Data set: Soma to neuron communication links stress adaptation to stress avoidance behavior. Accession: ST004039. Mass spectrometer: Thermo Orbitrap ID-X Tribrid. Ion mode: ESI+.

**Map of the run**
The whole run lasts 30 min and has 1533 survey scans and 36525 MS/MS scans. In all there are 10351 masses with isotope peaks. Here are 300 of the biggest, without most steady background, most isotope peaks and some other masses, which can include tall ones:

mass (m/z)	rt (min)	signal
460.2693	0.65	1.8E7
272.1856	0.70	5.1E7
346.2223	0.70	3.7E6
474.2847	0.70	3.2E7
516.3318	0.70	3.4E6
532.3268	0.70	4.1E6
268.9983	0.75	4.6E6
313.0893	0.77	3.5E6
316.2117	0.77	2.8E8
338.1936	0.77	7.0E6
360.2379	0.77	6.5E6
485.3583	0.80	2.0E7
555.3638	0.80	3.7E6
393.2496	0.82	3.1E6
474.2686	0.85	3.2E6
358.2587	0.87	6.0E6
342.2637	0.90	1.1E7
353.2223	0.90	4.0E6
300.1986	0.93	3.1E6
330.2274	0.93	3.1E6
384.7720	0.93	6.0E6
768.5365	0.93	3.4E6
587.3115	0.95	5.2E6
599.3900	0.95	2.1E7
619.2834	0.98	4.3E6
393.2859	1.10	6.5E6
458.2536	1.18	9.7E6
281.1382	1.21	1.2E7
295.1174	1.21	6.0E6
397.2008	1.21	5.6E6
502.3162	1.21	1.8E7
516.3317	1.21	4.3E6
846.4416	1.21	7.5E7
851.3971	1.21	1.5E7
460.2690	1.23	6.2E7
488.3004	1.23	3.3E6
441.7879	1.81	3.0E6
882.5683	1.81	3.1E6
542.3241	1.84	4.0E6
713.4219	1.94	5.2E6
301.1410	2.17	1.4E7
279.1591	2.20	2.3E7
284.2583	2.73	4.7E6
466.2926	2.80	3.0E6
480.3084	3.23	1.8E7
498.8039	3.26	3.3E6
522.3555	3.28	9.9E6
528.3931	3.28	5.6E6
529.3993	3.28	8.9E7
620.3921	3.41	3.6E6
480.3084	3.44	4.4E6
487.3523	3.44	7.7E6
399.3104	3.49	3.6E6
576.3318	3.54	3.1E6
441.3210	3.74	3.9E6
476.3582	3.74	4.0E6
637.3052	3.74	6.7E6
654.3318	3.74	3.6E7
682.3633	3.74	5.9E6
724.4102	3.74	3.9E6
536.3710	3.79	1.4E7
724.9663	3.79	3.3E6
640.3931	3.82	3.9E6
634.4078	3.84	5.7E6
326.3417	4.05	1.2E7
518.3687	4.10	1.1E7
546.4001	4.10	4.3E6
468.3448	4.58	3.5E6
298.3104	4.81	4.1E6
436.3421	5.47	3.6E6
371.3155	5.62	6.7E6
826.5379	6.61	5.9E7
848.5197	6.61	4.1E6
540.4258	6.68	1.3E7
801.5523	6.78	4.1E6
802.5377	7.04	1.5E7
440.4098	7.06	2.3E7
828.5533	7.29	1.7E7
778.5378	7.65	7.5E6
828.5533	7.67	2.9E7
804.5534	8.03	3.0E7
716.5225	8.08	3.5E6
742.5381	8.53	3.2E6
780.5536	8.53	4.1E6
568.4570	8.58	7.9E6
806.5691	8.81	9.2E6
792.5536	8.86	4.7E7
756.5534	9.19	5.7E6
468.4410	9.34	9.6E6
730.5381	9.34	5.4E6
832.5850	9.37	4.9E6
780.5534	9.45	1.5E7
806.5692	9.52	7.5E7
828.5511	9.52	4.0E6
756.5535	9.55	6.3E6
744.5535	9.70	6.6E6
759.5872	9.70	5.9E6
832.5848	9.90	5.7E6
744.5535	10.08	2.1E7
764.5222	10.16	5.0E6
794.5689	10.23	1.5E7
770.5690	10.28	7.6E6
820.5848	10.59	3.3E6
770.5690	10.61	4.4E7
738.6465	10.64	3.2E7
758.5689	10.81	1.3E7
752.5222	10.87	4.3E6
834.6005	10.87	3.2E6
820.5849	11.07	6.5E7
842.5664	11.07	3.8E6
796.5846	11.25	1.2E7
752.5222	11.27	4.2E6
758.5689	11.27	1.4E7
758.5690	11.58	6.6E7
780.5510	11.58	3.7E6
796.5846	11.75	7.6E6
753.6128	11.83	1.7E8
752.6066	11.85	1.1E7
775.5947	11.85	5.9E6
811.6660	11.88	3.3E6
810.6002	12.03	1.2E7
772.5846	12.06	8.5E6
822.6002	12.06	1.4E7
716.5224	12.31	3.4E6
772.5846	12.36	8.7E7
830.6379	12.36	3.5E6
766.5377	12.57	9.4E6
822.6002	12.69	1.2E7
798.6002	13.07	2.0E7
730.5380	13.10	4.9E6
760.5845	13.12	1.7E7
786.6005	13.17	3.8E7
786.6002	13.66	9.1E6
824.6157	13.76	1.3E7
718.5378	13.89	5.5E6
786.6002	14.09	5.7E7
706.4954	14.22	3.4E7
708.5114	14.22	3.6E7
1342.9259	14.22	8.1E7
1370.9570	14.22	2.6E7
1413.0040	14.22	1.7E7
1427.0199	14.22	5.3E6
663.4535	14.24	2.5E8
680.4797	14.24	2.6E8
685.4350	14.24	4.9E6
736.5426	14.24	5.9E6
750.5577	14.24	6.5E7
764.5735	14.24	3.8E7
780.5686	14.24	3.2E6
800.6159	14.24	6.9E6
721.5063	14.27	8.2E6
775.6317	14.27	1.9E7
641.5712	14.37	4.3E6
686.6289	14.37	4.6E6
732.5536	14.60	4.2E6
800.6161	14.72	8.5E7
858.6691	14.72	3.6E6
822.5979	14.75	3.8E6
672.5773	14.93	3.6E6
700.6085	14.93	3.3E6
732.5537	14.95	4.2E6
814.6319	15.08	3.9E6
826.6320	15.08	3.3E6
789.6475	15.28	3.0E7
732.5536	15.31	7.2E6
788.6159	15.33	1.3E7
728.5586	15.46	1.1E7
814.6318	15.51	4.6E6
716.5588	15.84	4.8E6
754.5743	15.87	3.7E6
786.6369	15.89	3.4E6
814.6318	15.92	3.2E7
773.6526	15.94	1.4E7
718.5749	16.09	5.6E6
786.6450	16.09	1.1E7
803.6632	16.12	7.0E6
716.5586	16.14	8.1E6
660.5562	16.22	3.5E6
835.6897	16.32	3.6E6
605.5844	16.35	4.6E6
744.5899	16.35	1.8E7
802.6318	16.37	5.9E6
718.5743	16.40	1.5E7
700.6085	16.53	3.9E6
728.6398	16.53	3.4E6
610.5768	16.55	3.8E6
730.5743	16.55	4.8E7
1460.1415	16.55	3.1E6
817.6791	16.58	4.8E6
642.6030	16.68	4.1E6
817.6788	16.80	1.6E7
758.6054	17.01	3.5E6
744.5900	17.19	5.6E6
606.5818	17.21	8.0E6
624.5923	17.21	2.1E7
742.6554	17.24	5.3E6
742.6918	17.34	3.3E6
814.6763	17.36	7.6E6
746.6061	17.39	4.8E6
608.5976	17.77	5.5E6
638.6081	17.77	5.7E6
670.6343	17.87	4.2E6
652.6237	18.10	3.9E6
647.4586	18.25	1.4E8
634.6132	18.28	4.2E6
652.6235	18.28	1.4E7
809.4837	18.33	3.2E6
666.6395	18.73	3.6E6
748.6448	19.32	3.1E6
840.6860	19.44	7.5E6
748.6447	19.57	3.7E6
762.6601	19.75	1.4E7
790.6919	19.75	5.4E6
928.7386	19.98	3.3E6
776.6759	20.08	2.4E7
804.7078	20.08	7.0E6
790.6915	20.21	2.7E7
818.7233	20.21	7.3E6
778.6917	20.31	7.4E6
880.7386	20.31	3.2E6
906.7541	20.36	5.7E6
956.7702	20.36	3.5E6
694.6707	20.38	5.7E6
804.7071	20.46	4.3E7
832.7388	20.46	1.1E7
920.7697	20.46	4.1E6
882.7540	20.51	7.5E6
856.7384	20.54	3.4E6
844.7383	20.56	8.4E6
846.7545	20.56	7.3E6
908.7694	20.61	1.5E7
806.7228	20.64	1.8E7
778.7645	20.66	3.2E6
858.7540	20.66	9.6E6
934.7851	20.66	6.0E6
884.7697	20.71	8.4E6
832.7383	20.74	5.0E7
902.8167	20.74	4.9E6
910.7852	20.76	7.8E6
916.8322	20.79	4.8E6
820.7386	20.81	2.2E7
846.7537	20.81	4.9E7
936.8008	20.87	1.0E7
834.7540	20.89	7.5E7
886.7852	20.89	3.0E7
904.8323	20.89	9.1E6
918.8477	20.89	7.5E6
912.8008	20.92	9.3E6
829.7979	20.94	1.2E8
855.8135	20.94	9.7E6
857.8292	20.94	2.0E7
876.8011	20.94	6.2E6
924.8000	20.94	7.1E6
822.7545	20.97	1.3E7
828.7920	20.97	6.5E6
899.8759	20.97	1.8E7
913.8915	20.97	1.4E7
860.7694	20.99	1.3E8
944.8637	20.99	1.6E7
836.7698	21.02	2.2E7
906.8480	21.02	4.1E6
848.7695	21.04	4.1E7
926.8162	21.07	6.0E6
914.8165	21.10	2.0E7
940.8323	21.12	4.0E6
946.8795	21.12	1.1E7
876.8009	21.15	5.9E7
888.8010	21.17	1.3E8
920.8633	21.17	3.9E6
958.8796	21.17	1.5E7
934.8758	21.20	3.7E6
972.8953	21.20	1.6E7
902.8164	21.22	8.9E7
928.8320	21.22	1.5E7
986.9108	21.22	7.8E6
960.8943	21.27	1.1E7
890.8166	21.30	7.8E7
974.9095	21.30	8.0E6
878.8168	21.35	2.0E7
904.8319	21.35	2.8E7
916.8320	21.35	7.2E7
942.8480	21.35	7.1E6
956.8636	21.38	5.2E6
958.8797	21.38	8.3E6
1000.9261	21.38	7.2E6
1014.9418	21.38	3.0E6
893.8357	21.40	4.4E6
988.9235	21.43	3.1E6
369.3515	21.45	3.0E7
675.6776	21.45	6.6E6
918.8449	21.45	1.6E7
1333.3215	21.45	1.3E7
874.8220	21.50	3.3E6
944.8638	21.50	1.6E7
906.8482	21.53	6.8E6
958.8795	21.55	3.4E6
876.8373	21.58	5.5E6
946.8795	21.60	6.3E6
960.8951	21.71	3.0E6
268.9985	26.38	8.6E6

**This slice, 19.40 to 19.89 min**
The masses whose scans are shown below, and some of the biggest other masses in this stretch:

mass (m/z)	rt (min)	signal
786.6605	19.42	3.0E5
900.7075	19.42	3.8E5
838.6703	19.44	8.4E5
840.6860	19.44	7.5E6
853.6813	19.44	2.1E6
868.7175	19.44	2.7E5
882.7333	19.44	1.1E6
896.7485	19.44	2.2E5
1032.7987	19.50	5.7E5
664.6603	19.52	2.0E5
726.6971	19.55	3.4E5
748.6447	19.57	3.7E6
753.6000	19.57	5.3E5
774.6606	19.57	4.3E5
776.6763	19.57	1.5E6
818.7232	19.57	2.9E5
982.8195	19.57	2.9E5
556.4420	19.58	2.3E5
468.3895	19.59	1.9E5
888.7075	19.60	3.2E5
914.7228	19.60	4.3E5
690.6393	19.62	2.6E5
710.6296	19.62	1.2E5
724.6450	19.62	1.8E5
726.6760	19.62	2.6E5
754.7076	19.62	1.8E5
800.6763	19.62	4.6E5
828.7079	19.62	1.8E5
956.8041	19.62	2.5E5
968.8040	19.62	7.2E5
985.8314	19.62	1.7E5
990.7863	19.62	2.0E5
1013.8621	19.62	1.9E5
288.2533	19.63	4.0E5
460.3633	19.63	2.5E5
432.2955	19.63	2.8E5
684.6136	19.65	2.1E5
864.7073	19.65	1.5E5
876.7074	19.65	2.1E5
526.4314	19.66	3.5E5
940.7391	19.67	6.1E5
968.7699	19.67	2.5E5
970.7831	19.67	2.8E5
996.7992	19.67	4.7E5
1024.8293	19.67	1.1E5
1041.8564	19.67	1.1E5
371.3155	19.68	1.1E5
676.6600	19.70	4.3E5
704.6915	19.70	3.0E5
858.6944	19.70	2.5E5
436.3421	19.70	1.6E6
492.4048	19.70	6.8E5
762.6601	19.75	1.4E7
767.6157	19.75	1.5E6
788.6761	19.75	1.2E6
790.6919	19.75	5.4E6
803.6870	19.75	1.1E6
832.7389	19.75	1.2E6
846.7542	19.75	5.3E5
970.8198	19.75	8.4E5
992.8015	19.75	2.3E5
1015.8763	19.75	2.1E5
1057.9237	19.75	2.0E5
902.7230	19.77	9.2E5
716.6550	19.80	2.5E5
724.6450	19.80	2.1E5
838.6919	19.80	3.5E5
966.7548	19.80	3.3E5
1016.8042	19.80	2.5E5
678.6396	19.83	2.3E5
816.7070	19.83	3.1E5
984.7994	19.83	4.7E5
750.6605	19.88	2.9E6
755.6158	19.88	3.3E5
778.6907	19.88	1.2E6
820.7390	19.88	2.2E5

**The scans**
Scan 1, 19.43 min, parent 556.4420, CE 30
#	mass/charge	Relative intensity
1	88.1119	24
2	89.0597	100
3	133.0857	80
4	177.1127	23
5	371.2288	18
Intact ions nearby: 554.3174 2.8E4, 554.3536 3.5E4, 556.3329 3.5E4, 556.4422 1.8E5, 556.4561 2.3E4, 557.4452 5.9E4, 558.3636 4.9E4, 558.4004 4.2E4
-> Composition C28H62NO9+; not identified further. Class: Organooxygen compounds.
Fragment ions: 177.1127 C8H17O4+ | 133.0857 C6H13O3+ | 89.0597 C4H9O2+

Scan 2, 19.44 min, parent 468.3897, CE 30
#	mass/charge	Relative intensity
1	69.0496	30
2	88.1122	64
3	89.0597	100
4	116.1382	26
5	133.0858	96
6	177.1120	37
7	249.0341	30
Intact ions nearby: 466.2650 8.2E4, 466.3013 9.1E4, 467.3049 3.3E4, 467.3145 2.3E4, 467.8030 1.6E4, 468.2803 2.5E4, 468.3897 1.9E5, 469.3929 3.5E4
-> Composition C24H54NO7+; not identified further. Class: Organooxygen compounds.

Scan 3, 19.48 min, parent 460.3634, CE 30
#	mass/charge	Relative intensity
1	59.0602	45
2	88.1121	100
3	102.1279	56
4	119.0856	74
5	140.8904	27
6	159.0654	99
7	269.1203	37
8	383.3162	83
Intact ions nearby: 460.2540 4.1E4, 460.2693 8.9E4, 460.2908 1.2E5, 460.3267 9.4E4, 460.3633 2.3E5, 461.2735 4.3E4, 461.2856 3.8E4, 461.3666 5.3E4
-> Composition C25H50NO6+; not identified further.
Fragment ions: 159.0654 C7H11O4+ | 119.0856 C9H11+

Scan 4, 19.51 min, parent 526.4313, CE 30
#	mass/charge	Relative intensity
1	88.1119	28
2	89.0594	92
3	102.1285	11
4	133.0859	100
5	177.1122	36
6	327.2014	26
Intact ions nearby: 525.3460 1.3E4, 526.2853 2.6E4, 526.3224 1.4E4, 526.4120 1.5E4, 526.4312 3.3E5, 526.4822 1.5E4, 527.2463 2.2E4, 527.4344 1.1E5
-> Composition C27H60NO8+; not identified further. Class: Organooxygen compounds.
Fragment ions: 327.2014 C14H31O8+

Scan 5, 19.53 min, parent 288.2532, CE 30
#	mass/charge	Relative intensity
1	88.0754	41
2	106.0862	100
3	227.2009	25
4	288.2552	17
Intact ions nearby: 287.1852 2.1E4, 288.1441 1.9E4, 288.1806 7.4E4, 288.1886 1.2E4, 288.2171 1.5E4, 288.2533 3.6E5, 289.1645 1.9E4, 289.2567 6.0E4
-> Lauryl diethanolamide, CCCCCCCCCCCC(=O)N(CCO)CCO or a close isomer (C16H33NO3, [M+H]+). Class: Fatty Acyls.
Chance of each structure for C16H33NO3 [M+H]+: 0.16 Lauryl diethanolamide, CCCCCCCCCCCC(=O)N(CCO)CCO | 0.84 something else
Fragment ions: 288.2552 C16H34NO3+ (precursor) | 227.2009 C14H27O2+ | 106.0862 C4H12NO2+ | 88.0754 C4H10NO+

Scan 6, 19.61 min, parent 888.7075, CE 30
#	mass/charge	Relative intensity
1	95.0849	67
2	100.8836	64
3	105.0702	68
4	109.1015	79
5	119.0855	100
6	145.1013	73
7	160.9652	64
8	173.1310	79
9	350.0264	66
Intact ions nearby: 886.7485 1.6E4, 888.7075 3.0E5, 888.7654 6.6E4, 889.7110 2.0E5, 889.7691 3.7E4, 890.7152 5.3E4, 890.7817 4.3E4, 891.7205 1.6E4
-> Best ion formula, uncertain: C57H94NO6+.
Fragment ions: 145.1013 C11H13+ | 119.0855 C9H11+ | 109.1015 C8H13+ | 105.0702 C8H9+ | 95.0849 C7H11+

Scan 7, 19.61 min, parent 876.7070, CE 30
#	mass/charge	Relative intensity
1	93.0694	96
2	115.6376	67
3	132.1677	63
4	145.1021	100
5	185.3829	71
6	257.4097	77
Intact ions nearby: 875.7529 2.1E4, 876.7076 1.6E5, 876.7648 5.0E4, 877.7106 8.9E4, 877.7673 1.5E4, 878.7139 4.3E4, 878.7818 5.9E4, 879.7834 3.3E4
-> Best ion formula, uncertain: C56H94NO6+. Some main peaks are unassigned, so the spectrum may be mixed.

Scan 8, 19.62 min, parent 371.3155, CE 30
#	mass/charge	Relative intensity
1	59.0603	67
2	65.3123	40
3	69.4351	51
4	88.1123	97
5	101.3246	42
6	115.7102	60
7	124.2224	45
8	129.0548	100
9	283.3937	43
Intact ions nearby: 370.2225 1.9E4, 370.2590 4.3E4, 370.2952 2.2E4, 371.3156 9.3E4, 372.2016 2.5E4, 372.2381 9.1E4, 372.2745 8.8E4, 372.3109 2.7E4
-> Best ion formula, uncertain: C22H43O4+. The call may need more than this one scan. Some main peaks are unassigned, so the spectrum may be mixed.

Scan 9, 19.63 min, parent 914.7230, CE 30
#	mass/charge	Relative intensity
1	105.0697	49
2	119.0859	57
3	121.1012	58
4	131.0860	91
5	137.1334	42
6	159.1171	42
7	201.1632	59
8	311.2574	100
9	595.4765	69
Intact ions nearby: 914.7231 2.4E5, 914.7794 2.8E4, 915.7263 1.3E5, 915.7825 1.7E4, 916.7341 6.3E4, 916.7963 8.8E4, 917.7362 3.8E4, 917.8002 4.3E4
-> C59H96NO6+; most likely C59H92O6 as [M+NH4]+. No structure assigned. Class: Glycerolipids.
Fragment ions: 311.2574 C19H35O3+ | 201.1632 C15H21+ | 159.1171 C12H15+ | 131.0860 C10H11+ | 121.1012 C9H13+ | 119.0859 C9H11+ | 105.0697 C8H9+

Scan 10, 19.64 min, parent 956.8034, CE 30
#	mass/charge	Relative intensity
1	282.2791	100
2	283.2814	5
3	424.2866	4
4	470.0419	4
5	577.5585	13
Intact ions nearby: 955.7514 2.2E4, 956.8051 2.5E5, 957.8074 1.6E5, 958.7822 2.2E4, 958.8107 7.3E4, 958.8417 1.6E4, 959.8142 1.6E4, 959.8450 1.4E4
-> C56H111NO8P+; most likely C56H110NO8P as [M+H]+. No structure assigned.
Chance of each structure for C56H110NO8P [M+H]+: 0.05 CCCCCCCCC=CCCCCCCCCCCOCC(COP(=O)(O)OCCNC(=O)CCCCCCCCCCCCCCC)OC(=O)CCCCCCCCCCCCCC | 0.05 CCCCCCCCC=CCCCCCCCCOCC(COP(=O)(O)OCCNC(=O)CCCCCCCCCCCCCCC)OC(=O)CCCCCCCCCCCCCCCC | 0.03 CCCCCCC=CCCCCCCCCCCOCC(COP(=O)(O)OCCNC(=O)CCCCCCCCCCCCCCC)OC(=O)CCCCCCCCCCCCCCCC | 0.87 something else
Fragment ions: 282.2791 C18H36NO+

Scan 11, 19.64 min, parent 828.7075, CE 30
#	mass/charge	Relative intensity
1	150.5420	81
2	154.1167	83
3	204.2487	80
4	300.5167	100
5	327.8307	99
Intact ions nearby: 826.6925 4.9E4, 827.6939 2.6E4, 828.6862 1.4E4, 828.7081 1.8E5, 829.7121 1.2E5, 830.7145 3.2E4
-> Best ion formula, uncertain: C52H94NO6+. A better scan would help confirm this. Some main peaks are unassigned, so the spectrum may be mixed.

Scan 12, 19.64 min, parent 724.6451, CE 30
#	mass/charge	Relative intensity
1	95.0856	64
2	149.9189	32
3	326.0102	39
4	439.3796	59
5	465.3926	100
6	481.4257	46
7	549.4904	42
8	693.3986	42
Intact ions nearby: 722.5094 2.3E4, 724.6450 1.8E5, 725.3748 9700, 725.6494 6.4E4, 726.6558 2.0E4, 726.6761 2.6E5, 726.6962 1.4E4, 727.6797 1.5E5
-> C44H86NO6+; most likely C44H82O6 as [M+NH4]+. No structure assigned.

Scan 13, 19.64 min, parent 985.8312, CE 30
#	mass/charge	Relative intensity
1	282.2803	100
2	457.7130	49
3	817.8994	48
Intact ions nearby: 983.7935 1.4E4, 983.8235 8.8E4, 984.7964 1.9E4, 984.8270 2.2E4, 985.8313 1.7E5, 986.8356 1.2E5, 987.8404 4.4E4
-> Best ion formula, uncertain: C57H114N2O8P+. This ion alone may not settle the call.

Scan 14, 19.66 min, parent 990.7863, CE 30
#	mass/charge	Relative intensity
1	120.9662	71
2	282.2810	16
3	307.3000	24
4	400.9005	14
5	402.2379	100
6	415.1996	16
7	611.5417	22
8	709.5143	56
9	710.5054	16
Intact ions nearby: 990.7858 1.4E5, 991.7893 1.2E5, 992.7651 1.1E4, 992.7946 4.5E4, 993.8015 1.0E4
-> Appears at about the same time as scan 13, and together they fit one molecule, C57H110NO8P, as [M+NH4]+ there and [M+Na]+ here. The ion is then C57H110NNaO8P+.
Fragment ions: 402.2379 C18H38NNaO5P+ | 307.3000 C21H39O+

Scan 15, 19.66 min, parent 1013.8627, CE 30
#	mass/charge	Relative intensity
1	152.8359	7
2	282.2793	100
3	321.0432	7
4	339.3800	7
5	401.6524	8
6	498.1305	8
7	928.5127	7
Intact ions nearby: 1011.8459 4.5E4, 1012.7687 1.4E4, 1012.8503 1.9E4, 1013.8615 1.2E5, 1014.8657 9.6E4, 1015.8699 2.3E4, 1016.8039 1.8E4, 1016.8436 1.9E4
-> Best ion formula, uncertain: C59H118N2O8P+. A better scan would help confirm this.
Fragment ions: 282.2793 C18H36NO+

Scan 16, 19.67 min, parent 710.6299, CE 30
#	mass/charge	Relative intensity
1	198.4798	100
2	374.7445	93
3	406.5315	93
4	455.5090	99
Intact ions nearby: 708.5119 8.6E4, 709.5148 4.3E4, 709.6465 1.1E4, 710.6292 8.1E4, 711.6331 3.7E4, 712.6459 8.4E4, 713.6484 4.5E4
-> Composition C43H84NO6+; not identified further. A better scan would help confirm this. Some main peaks are unassigned, so the spectrum may be mixed.

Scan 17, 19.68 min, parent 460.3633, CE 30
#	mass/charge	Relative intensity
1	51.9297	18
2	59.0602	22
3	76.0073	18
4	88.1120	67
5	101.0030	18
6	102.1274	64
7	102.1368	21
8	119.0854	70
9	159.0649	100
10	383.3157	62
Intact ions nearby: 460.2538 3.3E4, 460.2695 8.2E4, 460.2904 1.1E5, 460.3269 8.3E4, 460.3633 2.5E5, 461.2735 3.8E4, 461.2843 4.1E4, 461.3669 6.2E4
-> Composition C25H50NO6+; not identified further.
Fragment ions: 383.3157 C23H43O4+ | 159.0649 C7H11O4+ | 119.0854 C9H11+

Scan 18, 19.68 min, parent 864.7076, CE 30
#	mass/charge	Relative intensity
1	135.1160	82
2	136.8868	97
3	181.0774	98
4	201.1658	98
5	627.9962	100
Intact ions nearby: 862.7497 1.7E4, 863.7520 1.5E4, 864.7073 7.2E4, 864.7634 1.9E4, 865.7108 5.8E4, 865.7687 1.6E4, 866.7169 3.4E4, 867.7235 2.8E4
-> Best ion formula, uncertain: C55H94NO6+. Some main peaks are unassigned, so the spectrum may be mixed.

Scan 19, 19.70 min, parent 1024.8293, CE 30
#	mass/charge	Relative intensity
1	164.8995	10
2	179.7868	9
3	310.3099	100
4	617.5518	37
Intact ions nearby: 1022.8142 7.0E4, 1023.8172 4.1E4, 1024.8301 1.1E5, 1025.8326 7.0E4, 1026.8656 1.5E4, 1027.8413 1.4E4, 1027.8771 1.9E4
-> C60H115NO9P+; most likely C60H114NO9P as [M+H]+. No structure assigned. Class: Glycerophospholipids.
Chance of each structure for C60H114NO9P [M+H]+: 0.18 CCCCCC=CCC=CCCCCCCCCCC(=O)OCC(COP(=O)(O)OCCNC(=O)CCCCCCCCCCCCCCCCC)OC(=O)CCCCCCCCCCCCCCCC | 0.08 CCCCCC=CCC=CCCCCCCCC(=O)OCC(COP(=O)(O)OCCNC(=O)CCCCCCCCCCCCCCCCC)OC(=O)CCCCCCCCCCCCCCCCCC | 0.05 CCCCCC=CCC=CCCCCCCCCCCCC(=O)OCC(COP(=O)(O)OCCNC(=O)CCCCCCCCCCCCCCCCC)OC(=O)CCCCCCCCCCCCCC | 0.04 CCCCCC=CCC=CCCCCCCCCCCCC(=O)OC(COC(=O)CCCCCCCCCCCCCC)COP(=O)(O)OCCNC(=O)CCCCCCCCCCCCCCCCC | 0.65 something else
Fragment ions: 310.3099 C20H40NO+

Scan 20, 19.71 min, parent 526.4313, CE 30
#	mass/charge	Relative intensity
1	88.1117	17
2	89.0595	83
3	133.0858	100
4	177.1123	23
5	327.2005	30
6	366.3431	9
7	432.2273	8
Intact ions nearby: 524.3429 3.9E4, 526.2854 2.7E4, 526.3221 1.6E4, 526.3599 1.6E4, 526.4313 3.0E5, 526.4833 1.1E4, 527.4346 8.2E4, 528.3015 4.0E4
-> C27H60NO8+; most likely C27H56O8 as [M+NH4]+. No structure assigned. Class: Organooxygen compounds.
Chance of each structure for C27H56O8 [M+NH4]+: 0.19 CCCCCCCCCCCCCOCCOCCOCCOCCOCCOCCOCCO | 0.10 CCCCCCCCCCCC(C)OCCOCCOCCOCCOCCOCCOCCO (in silico) | 0.71 something else
Fragment ions: 327.2005 C14H31O8+

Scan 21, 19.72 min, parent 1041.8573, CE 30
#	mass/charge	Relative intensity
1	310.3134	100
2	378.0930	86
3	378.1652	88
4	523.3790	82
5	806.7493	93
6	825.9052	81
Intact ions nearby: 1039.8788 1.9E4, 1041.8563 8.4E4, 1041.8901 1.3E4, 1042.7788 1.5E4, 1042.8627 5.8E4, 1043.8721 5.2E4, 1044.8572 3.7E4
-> Elutes with scan 19, and the two masses fit one molecule, C60H114NO9P, as [M+H]+ there and [M+NH4]+ here. The ion is then C60H118N2O9P+.

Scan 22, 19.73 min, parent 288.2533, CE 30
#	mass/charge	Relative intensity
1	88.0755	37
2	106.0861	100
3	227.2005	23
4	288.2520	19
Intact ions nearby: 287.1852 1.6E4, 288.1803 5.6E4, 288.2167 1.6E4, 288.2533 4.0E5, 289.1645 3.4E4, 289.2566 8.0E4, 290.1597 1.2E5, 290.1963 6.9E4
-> Lauryl diethanolamide, CCCCCCCCCCCC(=O)N(CCO)CCO or a close isomer (C16H33NO3, [M+H]+). Class: Fatty Acyls.
Chance of each structure for C16H33NO3 [M+H]+: 0.16 Lauryl diethanolamide, CCCCCCCCCCCC(=O)N(CCO)CCO | 0.84 something else
Fragment ions: 288.2520 C16H34NO3+ (precursor) | 227.2005 C14H27O2+ | 106.0861 C4H12NO2+ | 88.0755 C4H10NO+

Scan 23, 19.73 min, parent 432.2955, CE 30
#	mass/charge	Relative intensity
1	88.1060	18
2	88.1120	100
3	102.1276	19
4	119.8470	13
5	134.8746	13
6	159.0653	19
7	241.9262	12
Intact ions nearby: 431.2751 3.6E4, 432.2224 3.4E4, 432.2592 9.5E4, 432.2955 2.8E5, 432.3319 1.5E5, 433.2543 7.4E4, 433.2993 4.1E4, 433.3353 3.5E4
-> Best ion formula, uncertain: C22H42NO7+. The spectrum may be mixed.
Chance of each structure for C22H38O7 [M+NH4]+: 0.14 Ascorbyl palmitate, CCCCCCCCCCCCCCCC(=O)OCC(O)C1OC(=O)C(O)=C1O | 0.86 something else
Fragment ions: 159.0653 C7H11O4+ | 102.1276 C6H16N+ | 88.1120 C5H14N+

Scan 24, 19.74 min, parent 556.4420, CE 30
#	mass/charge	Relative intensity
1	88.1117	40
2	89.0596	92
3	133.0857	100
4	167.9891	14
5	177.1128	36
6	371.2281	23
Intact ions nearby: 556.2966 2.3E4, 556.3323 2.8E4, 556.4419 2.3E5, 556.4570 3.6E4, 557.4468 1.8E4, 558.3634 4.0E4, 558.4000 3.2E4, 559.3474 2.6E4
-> Composition C28H62NO9+; not identified further. Class: Organooxygen compounds.
Fragment ions: 371.2281 C16H35O9+ | 177.1128 C8H17O4+ | 133.0857 C6H13O3+ | 89.0596 C4H9O2+

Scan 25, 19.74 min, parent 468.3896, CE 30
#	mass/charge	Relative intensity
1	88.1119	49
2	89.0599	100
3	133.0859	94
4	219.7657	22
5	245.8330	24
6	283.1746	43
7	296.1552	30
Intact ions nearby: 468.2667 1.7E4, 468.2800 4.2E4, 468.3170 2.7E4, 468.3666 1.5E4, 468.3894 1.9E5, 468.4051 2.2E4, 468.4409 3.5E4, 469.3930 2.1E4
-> Best ion formula, uncertain: C24H54NO7+. Class: Organooxygen compounds.
Fragment ions: 283.1746 C12H27O7+

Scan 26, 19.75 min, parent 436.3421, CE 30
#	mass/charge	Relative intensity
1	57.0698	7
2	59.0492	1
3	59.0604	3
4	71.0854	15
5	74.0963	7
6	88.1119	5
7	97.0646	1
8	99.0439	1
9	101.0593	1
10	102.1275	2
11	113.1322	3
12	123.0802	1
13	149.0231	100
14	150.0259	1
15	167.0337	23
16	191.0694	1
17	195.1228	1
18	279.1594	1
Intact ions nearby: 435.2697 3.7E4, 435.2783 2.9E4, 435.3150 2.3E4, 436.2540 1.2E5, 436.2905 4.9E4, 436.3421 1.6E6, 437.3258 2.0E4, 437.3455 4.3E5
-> C26H46NO4+; most likely C26H42O4 as [M+NH4]+. No structure assigned. Class: Benzene and substituted derivatives.
Fragment ions: 167.0337 C8H7O4+ | 149.0231 C8H5O3+ | 71.0854 C5H11+ | 57.0698 C4H9+

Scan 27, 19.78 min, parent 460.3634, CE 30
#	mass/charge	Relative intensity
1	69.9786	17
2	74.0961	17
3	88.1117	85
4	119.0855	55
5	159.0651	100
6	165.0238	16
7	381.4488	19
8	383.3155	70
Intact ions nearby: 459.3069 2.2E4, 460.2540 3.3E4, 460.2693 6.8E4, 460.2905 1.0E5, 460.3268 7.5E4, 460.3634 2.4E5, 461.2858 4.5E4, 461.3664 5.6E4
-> Composition C25H50NO6+; not identified further.
Fragment ions: 383.3155 C23H43O4+ | 159.0651 C7H11O4+ | 119.0855 C9H11+

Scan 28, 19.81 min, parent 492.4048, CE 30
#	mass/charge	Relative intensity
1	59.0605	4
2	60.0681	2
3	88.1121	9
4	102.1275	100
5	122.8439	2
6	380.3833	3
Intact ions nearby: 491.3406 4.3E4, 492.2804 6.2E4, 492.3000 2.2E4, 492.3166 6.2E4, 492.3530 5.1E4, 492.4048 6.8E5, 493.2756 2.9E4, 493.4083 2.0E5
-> Best ion formula, uncertain: C30H54NO4+.
Fragment ions: 102.1275 C6H16N+ | 88.1121 C5H14N+

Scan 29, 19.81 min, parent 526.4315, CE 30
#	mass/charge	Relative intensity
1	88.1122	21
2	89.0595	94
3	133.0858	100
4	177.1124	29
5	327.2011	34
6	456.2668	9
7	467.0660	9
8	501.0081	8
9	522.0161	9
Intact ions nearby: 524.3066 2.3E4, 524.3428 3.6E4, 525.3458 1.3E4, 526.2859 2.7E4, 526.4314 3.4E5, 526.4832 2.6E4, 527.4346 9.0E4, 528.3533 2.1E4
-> Composition C27H60NO8+; not identified further. Class: Organooxygen compounds.
Fragment ions: 327.2011 C14H31O8+

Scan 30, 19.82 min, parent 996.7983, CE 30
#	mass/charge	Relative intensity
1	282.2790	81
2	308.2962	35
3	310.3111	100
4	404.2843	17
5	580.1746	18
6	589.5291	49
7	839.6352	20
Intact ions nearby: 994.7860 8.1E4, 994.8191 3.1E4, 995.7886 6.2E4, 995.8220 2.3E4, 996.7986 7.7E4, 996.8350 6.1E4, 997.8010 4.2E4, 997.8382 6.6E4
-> Composition C58H111NO9P+; not identified further. A better scan would help confirm this.

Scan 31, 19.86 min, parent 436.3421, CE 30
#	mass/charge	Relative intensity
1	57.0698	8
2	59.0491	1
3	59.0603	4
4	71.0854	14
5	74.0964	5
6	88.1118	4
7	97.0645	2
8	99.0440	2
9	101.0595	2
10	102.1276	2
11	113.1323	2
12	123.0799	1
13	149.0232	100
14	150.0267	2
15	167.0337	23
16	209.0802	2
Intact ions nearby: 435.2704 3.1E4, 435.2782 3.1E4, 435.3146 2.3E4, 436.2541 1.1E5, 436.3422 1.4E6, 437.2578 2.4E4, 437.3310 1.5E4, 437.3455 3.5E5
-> C26H46NO4+; most likely C26H42O4 as [M+NH4]+. No structure assigned. Class: Benzene and substituted derivatives.
Fragment ions: 167.0337 C8H7O4+ | 149.0232 C8H5O3+ | 71.0854 C5H11+ | 57.0698 C4H9+

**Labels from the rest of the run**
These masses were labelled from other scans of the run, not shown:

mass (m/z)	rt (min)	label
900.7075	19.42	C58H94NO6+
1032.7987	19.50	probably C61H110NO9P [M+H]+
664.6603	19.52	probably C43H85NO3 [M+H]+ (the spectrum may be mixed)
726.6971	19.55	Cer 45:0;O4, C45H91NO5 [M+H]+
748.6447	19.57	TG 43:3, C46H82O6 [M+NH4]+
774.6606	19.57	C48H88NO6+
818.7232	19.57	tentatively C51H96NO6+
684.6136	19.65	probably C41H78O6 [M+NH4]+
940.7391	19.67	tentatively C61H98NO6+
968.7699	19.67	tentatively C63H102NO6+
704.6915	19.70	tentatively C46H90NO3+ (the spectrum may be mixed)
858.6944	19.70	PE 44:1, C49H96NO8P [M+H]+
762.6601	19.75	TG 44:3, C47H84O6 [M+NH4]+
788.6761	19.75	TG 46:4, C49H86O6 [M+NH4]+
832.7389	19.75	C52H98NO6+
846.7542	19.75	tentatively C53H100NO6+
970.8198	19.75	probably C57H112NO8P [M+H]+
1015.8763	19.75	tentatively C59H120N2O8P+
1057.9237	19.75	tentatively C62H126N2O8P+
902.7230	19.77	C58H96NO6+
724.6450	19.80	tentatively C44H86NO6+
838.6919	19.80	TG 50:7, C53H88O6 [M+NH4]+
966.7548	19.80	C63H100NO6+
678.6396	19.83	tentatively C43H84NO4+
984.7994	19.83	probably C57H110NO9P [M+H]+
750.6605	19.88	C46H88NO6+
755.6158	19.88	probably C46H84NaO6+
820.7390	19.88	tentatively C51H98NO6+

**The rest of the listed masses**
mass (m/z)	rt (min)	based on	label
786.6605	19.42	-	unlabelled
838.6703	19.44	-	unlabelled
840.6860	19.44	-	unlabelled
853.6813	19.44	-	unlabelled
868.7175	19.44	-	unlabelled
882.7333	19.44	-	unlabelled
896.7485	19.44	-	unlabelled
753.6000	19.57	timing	probably [M+Na]+ of the molecule that gives 748.6447 (TG 43:3)
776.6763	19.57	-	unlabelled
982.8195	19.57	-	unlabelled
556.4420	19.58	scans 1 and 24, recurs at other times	C28H62NO9+ (perhaps background, or a peak's tail)
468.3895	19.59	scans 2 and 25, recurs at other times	C24H54NO7+ (perhaps background, or a peak's tail)
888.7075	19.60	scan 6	tentatively C57H94NO6+
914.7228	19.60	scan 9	probably C59H92O6 [M+NH4]+
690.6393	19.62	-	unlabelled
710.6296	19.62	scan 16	probably C43H84NO6+ (the spectrum may be mixed)
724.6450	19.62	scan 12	probably C44H82O6 [M+NH4]+
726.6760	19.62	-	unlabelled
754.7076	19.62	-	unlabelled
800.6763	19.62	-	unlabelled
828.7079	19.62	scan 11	tentatively C52H94NO6+ (the spectrum may be mixed)
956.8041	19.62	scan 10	probably C56H110NO8P [M+H]+
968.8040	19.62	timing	probably [M+H]+ of the molecule that gives 990.7863 (tentatively C57H110NO8P)
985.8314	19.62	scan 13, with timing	probably [M+NH4]+ of the molecule that gives 990.7863 (tentatively C57H110NO8P)
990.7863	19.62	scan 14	tentatively C57H110NNaO8P+, which with 968.8040 and 985.8314 fits [M+Na]+ of C57H110NO8P
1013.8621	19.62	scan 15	tentatively C59H118N2O8P+
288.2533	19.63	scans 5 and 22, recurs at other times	Lauryl diethanolamide or an isomer, C16H33NO3 [M+H]+, usually a lab contaminant (perhaps background, or a peak's tail)
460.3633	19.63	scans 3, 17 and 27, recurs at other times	C25H50NO6+ (perhaps background, or a peak's tail)
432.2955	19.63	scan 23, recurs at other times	tentatively C22H42NO7+ (the spectrum may be mixed) (perhaps background, or a peak's tail)
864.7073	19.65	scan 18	tentatively C55H94NO6+ (the spectrum may be mixed)
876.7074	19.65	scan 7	tentatively C56H94NO6+ (the spectrum may be mixed)
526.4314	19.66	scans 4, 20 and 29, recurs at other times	probably C27H56O8 [M+NH4]+ (perhaps background, or a peak's tail)
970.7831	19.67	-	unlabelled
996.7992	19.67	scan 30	probably C58H111NO9P+
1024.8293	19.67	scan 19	probably C60H114NO9P [M+H]+
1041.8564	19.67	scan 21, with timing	probably [M+NH4]+ of the molecule that gives 1024.8293 (C60H114NO9P)
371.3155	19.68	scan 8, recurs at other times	tentatively C22H43O4+ (the spectrum may be mixed) (perhaps background, or a peak's tail)
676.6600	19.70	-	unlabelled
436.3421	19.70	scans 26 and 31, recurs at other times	probably C26H42O4 [M+NH4]+ (perhaps background, or a peak's tail)
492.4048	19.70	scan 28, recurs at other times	tentatively C30H54NO4+ (perhaps background, or a peak's tail)
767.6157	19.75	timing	probably [M+Na]+ of the molecule that gives 762.6601 (TG 44:3)
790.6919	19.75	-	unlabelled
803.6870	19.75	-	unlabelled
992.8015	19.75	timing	probably [M+Na]+ of the molecule that gives 970.8198 (C57H112NO8P)
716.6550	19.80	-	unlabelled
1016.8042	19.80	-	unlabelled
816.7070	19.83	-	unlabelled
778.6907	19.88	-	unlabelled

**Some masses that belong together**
- At 19.57 min, 2 masses probably come from one molecule, TG 43:3 (C46H82O6): 748.6447 [M+NH4]+ and 753.6000 [M+Na]+.
- At 19.62 min, 3 masses probably come from one molecule, C57H110NO8P: 990.7863 [M+Na]+, 968.8040 [M+H]+ and 985.8314 [M+NH4]+.
- At 19.67 min, 2 masses probably come from one molecule, C60H114NO9P: 1024.8293 [M+H]+ and 1041.8564 [M+NH4]+.
- At 19.75 min, 2 masses probably come from one molecule, TG 44:3 (C47H84O6): 762.6601 [M+NH4]+ and 767.6157 [M+Na]+.
- At 19.75 min, 2 masses probably come from one molecule, C57H112NO8P: 970.8198 [M+H]+ and 992.8015 [M+Na]+.